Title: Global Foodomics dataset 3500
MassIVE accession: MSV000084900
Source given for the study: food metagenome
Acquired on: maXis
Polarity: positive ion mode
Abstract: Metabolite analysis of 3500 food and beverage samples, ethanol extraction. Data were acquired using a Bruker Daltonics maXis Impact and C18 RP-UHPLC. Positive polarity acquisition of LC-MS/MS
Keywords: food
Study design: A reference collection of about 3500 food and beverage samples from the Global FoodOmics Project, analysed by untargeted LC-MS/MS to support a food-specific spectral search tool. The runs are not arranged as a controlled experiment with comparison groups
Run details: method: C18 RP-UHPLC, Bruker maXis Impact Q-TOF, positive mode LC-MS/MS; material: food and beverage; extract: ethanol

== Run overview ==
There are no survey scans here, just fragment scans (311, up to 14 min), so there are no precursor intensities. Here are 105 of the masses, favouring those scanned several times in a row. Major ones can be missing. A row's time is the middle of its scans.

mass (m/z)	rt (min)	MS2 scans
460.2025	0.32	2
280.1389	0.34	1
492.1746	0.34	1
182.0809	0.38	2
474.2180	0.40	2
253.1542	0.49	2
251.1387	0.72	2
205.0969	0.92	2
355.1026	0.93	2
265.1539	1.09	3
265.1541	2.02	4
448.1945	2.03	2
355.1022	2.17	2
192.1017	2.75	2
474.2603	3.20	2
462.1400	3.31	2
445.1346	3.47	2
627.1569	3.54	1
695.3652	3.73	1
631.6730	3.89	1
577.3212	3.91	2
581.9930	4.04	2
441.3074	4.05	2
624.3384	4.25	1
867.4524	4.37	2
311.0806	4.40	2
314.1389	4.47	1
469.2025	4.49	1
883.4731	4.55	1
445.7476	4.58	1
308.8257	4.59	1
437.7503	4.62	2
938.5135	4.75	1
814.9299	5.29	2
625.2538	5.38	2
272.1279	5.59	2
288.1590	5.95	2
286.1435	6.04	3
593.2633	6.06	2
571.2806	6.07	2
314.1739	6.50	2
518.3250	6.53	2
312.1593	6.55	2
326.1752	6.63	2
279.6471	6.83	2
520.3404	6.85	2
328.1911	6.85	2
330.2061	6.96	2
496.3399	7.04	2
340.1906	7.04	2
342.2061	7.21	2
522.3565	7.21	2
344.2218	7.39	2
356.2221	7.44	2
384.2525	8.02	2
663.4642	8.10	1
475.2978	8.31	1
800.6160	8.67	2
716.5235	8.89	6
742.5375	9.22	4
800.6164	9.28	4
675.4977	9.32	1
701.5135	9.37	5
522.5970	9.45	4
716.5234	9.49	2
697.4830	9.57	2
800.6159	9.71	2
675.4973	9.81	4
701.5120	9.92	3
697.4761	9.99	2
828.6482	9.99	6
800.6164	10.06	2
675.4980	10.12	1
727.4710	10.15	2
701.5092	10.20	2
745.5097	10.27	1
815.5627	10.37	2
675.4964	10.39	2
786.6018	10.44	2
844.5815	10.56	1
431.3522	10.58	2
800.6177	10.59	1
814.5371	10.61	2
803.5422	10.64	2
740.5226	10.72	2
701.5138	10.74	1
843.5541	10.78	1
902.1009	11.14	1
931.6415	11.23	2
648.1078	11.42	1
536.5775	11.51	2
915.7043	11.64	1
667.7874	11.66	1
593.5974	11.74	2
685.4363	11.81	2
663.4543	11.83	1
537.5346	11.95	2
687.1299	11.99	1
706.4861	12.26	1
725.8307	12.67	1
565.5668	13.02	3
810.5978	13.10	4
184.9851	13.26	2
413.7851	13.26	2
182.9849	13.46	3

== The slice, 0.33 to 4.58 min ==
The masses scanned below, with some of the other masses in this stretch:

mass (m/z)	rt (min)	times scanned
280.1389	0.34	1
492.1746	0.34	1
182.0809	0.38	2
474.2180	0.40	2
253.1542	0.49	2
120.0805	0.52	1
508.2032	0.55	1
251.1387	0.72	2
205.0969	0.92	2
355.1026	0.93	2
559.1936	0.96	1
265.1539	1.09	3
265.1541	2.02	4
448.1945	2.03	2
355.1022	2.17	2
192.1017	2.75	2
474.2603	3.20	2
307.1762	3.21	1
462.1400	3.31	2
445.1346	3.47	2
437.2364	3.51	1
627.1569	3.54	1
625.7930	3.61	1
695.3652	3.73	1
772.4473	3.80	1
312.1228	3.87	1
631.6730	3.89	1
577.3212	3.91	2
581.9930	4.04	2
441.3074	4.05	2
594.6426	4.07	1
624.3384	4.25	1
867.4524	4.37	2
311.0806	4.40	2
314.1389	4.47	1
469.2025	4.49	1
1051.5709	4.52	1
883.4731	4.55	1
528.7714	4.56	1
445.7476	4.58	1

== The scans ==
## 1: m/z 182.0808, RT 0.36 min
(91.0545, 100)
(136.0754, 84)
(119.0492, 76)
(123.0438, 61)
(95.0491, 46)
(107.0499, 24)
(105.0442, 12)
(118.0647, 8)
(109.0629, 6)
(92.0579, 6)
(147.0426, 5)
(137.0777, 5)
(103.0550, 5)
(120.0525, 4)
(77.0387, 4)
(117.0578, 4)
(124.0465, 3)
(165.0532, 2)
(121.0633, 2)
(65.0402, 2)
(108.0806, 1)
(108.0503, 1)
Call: Neutral formula C9H11NO3 ([M+H]+); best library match Tyrosine, SMILES NC(Cc1ccc(O)cc1)C(=O)O. No standard was run, so an isomer is possible. Compound class: Organic acids and derivatives / Carboxylic acids and derivatives.
Peak assignments: 77.0387: C6H5+ phenyl | 91.0545: C7H7+ benzyl/tropylium | 95.0491: C6H7O+ (piece *c1ccc(O)cc1) | 103.0550: C8H7+ loss of CH5NO3 | 107.0499: C7H7O+ hydroxybenzyl | 118.0647: C8H8N+ loss of CH2O2 + H2O | 119.0492: C8H7O+ loss of CH5NO2 | 123.0438: C7H7O2+ loss of C2H5NO | 136.0754: C8H10NO+ tyrosine immonium | 165.0532: C9H9O3+ loss of NH3

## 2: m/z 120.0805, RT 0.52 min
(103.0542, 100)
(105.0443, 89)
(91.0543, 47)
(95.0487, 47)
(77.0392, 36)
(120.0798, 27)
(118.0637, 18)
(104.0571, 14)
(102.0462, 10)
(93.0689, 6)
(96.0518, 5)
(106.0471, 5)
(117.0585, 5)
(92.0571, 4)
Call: Composition C8H10N+; not identified further.
Peak assignments: 77.0392: C6H5+ loss of C2H5N | 91.0543: C7H7+ loss of CH3N | 93.0689: C7H9+ loss of HCN | 102.0462: C8H6+• | 103.0542: C8H7+ loss of NH3 | 120.0798: precursor

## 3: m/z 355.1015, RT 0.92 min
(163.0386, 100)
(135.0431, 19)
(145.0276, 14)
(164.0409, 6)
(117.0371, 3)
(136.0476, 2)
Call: Putatively Chlorogenic Acid (C16H18O9, [M+H]+): O=C(C=Cc1ccc(O)c(O)c1)OC1CC(O)(C(=O)O)CC(O)C1O Could also be Cryptochlorogenic acid (O=C(C=Cc1ccc(O)c(O)c1)OC1C(O)CC(O)(C(=O)O)CC1O). Compound class: Organic oxygen compounds / Organooxygen compounds.
Peak assignments: 135.0431: C8H7O2+ | 145.0276: C9H5O2+ | 163.0386: C9H7O3+

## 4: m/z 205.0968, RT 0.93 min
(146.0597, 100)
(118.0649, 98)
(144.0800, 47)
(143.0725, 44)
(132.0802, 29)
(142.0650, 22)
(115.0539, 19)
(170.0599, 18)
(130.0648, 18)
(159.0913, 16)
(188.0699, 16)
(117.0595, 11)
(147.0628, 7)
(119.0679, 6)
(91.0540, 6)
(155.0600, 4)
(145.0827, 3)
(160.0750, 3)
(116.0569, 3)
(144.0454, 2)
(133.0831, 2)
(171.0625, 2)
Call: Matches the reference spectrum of Tryptophan. Formula C11H12N2O2, ion [M+H]+, structure c12ccccc1[nH]cc2CC(N)C(=O)O. Compound class: Indoles and derivatives.
Peak assignments: 91.0540: C7H7+ | 115.0539: C9H7+ loss of C2H6N2O2 | 118.0649: C8H8N+ (piece *c1c[nH]c2ccccc12) | 130.0648: C9H8N+ indolylmethyl (quinolinium) | 132.0802: C9H10N+ (piece *Cc1c[nH]c2ccccc12) | 142.0650: C10H8N+ loss of CH5NO2 | 143.0725: C10H9N+• | 144.0800: C10H10N+ loss of CH3NO2 | 146.0597: C9H8NO+ loss of C2H5NO | 159.0913: C10H11N2+ tryptophan immonium | 170.0599: C11H8NO+ loss of H2O + NH3 | 188.0699: C11H10NO2+ loss of NH3

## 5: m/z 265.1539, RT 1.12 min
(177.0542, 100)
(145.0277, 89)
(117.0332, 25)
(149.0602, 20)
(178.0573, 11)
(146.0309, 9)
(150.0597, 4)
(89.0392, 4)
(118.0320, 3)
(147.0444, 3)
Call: Putatively Feruloylputrescine (C14H20N2O3, [M+H]+): COc1cc(C=CC(=O)NCCCCN)ccc1O. Belongs to Phenylpropanoids and polyketides > Cinnamic acids and derivatives.
Peak assignments: 89.0392: C7H5+ | 117.0332: C8H5O+ | 145.0277: C9H5O2+ | 147.0444: C9H7O2+ coumaroyl acylium | 149.0602: C9H9O2+ (piece *C=Cc1ccc(O)c(OC)c1) | 177.0542: C10H9O3+ feruloyl acylium

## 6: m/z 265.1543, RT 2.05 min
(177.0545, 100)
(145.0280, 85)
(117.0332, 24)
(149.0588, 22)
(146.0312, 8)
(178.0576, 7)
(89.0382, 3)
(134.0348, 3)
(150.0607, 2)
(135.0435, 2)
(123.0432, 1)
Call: [M+H]+ of Feruloylputrescine (C14H20N2O3); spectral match. COc1cc(C=CC(=O)NCCCCN)ccc1O Stereochemistry is not determined. Compound class: Phenylpropanoids and polyketides / Cinnamic acids and derivatives.
Peak assignments: 89.0382: C7H5+ | 117.0332: C8H5O+ | 135.0435: C8H7O2+ | 145.0280: C9H5O2+ | 149.0588: C9H9O2+ (piece *C=Cc1ccc(O)c(OC)c1) | 177.0545: C10H9O3+ feruloyl acylium

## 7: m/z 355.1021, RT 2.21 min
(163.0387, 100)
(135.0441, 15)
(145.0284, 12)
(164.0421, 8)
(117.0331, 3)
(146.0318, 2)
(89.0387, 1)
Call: Chlorogenic Acid, C16H18O9, [M+H]+, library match (level 2). SMILES O=C(C=Cc1ccc(O)c(O)c1)OC1CC(O)(C(=O)O)CC(O)C1O Alternative with the same formula: Cryptochlorogenic acid (O=C(C=Cc1ccc(O)c(O)c1)OC1C(O)CC(O)(C(=O)O)CC1O). Compound class: Organooxygen compounds.
Peak assignments: 117.0331: C8H5O+ | 135.0441: C8H7O2+ | 145.0284: C9H5O2+ | 163.0387: C9H7O3+

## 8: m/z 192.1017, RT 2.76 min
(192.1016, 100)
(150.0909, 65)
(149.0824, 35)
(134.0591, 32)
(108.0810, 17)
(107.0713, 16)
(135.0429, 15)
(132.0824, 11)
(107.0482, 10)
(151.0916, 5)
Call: Composition C11H14NO2+; not identified further. Likely class: Pyridines and derivatives.
Peak assignments: 107.0482: C7H7O+ loss of C4H7NO | 108.0810: C7H10N+ loss of C4H4O2 | 134.0591: C8H8NO+ loss of C3H6O | 135.0429: C8H7O2+ loss of C3H7N | 149.0824: C9H11NO+• | 150.0909: C9H12NO+ loss of C2H2O | 192.1016: precursor

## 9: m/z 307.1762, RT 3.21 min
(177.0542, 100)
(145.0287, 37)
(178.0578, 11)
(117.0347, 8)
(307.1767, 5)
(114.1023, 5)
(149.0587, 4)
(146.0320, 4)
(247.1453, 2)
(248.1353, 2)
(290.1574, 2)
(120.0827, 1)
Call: [M+H]+, C15H22N4O3, COc1cc(C=CC(=O)NCCCCN=C(N)N)ccc1O, Feruloyl agmatine [level 2]. (Phenylpropanoids and polyketides > Cinnamic acids and derivatives).
Peak assignments: 114.1023: C5H12N3+ (piece *CCCCN=C(N)N) | 145.0287: C9H5O2+ | 149.0587: C9H9O2+ (piece *C=Cc1ccc(O)c(OC)c1) | 177.0542: C10H9O3+ feruloyl acylium | 247.1453: C14H19N2O2+ loss of CH4N2O | 307.1767: precursor

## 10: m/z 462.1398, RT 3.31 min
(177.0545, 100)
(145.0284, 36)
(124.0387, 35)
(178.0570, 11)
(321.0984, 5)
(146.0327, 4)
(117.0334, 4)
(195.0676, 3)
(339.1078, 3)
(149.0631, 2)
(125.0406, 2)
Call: C22H24NO10+; most likely C22H23NO10 as [M+H]+. No structure assigned. Likely class: Cinnamic acids and derivatives.
Peak assignments: 124.0387: C6H6NO2+ | 145.0284: C9H5O2+ | 177.0545: C10H9O3+
Structure candidates for C22H23NO10 [M+H]+, most likely first: 10% COc1cc(C=CC(=O)OCC2OC(OC(=O)c3cccnc3)C(O)C(O)C2O)ccc1O (in silico) | 6% COc1cc(C=CC(=O)OCC2OC([n+]3cccc(C(=O)[O-])c3)C(O)C(O)C2O)ccc1O (in silico) | 84% other

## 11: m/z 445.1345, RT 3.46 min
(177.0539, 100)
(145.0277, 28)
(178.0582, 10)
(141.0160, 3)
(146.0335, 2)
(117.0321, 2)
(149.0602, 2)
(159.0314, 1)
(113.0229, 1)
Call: C19H25O12+; most likely C19H24O12 as [M+H]+. No structure assigned. Likely class: Organooxygen compounds.
Peak assignments: 145.0277: C9H5O2+ | 177.0539: C10H9O3+

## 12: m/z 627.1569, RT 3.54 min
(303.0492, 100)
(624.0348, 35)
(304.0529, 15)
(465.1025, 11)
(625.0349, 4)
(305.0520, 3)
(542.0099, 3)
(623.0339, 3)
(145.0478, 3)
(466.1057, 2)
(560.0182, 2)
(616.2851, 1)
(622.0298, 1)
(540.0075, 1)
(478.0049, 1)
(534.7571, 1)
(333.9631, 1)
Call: Composition C27H31O17+; not identified further. Likely class: Flavonoids.
Peak assignments: 303.0492: C15H11O7+ | 465.1025: C21H21O12+
Structure candidates, most likely first: 18% Delphinidin 3,5-diglucoside, OCC1OC(Oc2cc3c(OC4OC(CO)C(O)C(O)C4O)cc(O)cc3[o+]c2-c2cc(O)c(O)c(O)c2)C(O)C(O)C1O as [M]+ | 8% q-Gal-glu, O=c1c(OC2OC(CO)C(O)C(O)C2O)c(-c2ccc(O)c(O)c2)oc2cc(OC3OC(CO)C(O)C(O)C3O)cc(O)c12 as [M+H]+ | 74% other

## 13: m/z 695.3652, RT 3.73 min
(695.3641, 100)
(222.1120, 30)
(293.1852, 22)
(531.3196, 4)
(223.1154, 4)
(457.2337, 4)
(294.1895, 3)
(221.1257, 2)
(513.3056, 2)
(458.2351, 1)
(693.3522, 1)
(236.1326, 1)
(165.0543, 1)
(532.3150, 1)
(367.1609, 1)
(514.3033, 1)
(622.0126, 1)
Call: C37H51N4O9+; most likely C37H50N4O9 as [M+H]+. No structure assigned. Likely class: Phenols.
Peak assignments: 165.0543: C9H9O3+ | 222.1120: C12H16NO3+ | 293.1852: C16H25N2O3+ | 695.3641: precursor
Structure candidates for C37H50N4O9 [M+H]+, most likely first: 19% NCCCN(CCCCN(CCCNC(=O)CCc1ccc(O)c(O)c1)C(=O)CCc1ccc(O)c(O)c1)C(=O)CCc1ccc(O)c(O)c1 | 19% O=C(CCc1ccc(O)c(O)c1)NCCCNCCCCN(CCCNC(=O)CCc1ccc(O)c(O)c1)C(=O)CCc1ccc(O)c(O)c1 (in silico) | 62% other

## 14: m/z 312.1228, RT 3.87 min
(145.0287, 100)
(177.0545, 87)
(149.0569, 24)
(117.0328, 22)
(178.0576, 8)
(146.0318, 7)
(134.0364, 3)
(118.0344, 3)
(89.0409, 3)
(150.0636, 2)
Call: Composition C18H18NO4+; not identified further.
Peak assignments: 117.0328: C8H5O+ | 145.0287: C9H5O2+ | 177.0545: C10H9O3+

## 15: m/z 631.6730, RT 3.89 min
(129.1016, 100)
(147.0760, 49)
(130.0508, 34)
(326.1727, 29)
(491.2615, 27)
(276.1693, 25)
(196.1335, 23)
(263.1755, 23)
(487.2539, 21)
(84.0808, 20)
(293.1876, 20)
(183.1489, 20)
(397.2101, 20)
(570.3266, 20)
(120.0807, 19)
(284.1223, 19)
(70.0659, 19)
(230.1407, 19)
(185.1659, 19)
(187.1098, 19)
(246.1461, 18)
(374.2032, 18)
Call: Fragments with one fitting formula: 147.0760 C5H11N2O3+, 120.0807 C8H10N+, 84.0808 C5H10N+, 70.0659 C4H8N+. No confident formula. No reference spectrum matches.

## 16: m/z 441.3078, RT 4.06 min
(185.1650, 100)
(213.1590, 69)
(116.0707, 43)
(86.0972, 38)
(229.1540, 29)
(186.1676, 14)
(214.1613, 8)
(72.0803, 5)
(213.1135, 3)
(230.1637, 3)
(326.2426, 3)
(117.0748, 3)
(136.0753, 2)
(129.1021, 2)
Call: C22H41N4O5+; most likely C22H40N4O5 as [M+H]+. No structure assigned.
Peak assignments: 72.0803: C4H10N+ | 86.0972: C5H12N+ | 116.0707: C5H10NO2+ | 185.1650: C10H21N2O+ | 213.1590: C11H21N2O2+ | 229.1540: C11H21N2O3+

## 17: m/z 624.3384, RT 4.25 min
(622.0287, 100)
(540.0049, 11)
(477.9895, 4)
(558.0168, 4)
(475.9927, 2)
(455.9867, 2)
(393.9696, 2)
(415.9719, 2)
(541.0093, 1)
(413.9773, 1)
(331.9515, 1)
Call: Tentative composition C32H50NO11+. This spectrum alone may not be enough to confirm it. Much of the strong signal is not assigned to this ion.

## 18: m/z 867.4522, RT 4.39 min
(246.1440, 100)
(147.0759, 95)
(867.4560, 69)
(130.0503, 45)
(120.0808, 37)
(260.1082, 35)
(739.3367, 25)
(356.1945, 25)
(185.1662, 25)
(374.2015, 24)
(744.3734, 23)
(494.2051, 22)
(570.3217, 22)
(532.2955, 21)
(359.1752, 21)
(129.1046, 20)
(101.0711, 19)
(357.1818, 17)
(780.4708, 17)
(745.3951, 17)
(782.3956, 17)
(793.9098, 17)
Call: Fragments with one fitting formula: 147.0759 C5H11N2O3+, 130.0503 C5H8NO3+, 120.0808 C8H10N+, 101.0711 C4H9N2O+. No confident formula. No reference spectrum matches.

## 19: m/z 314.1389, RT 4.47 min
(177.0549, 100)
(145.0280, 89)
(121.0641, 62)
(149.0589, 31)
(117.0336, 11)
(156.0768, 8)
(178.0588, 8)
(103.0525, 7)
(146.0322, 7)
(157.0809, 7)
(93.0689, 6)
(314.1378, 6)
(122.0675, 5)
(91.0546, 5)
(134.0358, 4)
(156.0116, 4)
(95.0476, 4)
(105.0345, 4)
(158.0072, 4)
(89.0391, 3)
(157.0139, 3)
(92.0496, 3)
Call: Putatively feruloyltyramine (C18H19NO4, [M+H]+): COc1cc(C=CC(=O)NCCc2ccc(O)cc2)ccc1O. Class: Benzenoids > Phenols.
Peak assignments: 89.0391: C7H5+ | 91.0546: C7H7+ benzyl/tropylium | 93.0689: C7H9+ | 117.0336: C8H5O+ | 121.0641: C8H9O+ (piece *CCc1ccc(O)cc1) | 145.0280: C9H5O2+ | 149.0589: C9H9O2+ (piece *C=Cc1ccc(O)c(OC)c1) | 177.0549: C10H9O3+ feruloyl acylium | 314.1378: precursor

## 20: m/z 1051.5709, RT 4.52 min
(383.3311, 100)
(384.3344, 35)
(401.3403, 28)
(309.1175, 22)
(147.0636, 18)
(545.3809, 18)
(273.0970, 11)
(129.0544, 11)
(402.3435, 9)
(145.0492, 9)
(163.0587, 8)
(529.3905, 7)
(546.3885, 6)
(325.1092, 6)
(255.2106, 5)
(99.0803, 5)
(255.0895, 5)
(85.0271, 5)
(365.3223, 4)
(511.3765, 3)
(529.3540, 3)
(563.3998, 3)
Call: Composition C51H87O22+; not identified further. Likely class: Steroids and steroid derivatives.
Peak assignments: 99.0803: C6H11O+ | 129.0544: C6H9O3+ | 145.0492: C6H9O4+ | 163.0587: C6H11O5+ | 255.2106: C19H27+ | 273.0970: C12H17O7+ | 309.1175: C12H21O9+ | 383.3311: C27H43O+ | 401.3403: C27H45O2+

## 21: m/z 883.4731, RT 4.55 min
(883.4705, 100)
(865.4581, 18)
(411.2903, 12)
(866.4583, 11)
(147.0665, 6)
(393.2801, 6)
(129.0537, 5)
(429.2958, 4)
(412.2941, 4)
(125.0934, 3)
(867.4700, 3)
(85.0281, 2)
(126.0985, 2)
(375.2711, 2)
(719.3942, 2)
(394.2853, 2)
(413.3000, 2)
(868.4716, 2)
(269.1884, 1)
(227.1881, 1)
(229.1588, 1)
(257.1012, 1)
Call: Losses from the precursor: H2O to 865.4581. Fragments with one fitting formula: 85.0281 C4H5O2+. No confident formula. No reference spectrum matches.

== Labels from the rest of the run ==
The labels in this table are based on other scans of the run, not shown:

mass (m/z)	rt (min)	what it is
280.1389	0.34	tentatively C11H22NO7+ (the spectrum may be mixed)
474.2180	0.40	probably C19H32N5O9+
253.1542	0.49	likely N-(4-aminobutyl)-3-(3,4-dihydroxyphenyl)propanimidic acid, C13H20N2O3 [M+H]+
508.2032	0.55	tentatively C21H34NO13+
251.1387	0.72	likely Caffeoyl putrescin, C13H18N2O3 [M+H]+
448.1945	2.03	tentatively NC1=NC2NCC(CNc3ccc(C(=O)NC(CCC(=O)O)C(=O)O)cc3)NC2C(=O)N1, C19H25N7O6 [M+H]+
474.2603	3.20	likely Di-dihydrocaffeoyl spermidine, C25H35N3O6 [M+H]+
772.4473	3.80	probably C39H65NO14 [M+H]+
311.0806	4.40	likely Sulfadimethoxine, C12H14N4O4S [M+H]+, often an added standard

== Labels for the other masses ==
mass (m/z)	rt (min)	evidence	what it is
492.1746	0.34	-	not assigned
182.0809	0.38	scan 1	putatively Tyrosine, C9H11NO3 [M+H]+
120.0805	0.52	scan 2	C8H10N+
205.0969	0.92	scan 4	putatively Tryptophan, C11H12N2O2 [M+H]+
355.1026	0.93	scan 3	putatively Chlorogenic Acid or an isomer, C16H18O9 [M+H]+
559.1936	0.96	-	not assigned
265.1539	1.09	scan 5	putatively Feruloylputrescine, C14H20N2O3 [M+H]+
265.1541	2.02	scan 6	putatively Feruloylputrescine, C14H20N2O3 [M+H]+
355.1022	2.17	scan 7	putatively Chlorogenic Acid or an isomer, C16H18O9 [M+H]+
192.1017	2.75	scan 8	C11H14NO2+
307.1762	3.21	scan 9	putatively Feruloyl agmatine, C15H22N4O3 [M+H]+
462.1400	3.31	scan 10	probably C22H23NO10 [M+H]+
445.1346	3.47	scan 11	probably C19H24O12 [M+H]+
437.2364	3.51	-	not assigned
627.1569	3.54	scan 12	C27H31O17+
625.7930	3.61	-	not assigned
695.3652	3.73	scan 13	probably C37H50N4O9 [M+H]+
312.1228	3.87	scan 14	C18H18NO4+
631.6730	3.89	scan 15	not assigned
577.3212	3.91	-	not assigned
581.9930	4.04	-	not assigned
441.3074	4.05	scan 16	probably C22H40N4O5 [M+H]+
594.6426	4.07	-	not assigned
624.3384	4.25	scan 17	tentatively C32H50NO11+ (the spectrum may be mixed)
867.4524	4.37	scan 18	not assigned
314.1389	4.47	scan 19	putatively feruloyltyramine, C18H19NO4 [M+H]+
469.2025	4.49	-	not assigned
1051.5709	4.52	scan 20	C51H87O22+
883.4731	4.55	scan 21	not assigned
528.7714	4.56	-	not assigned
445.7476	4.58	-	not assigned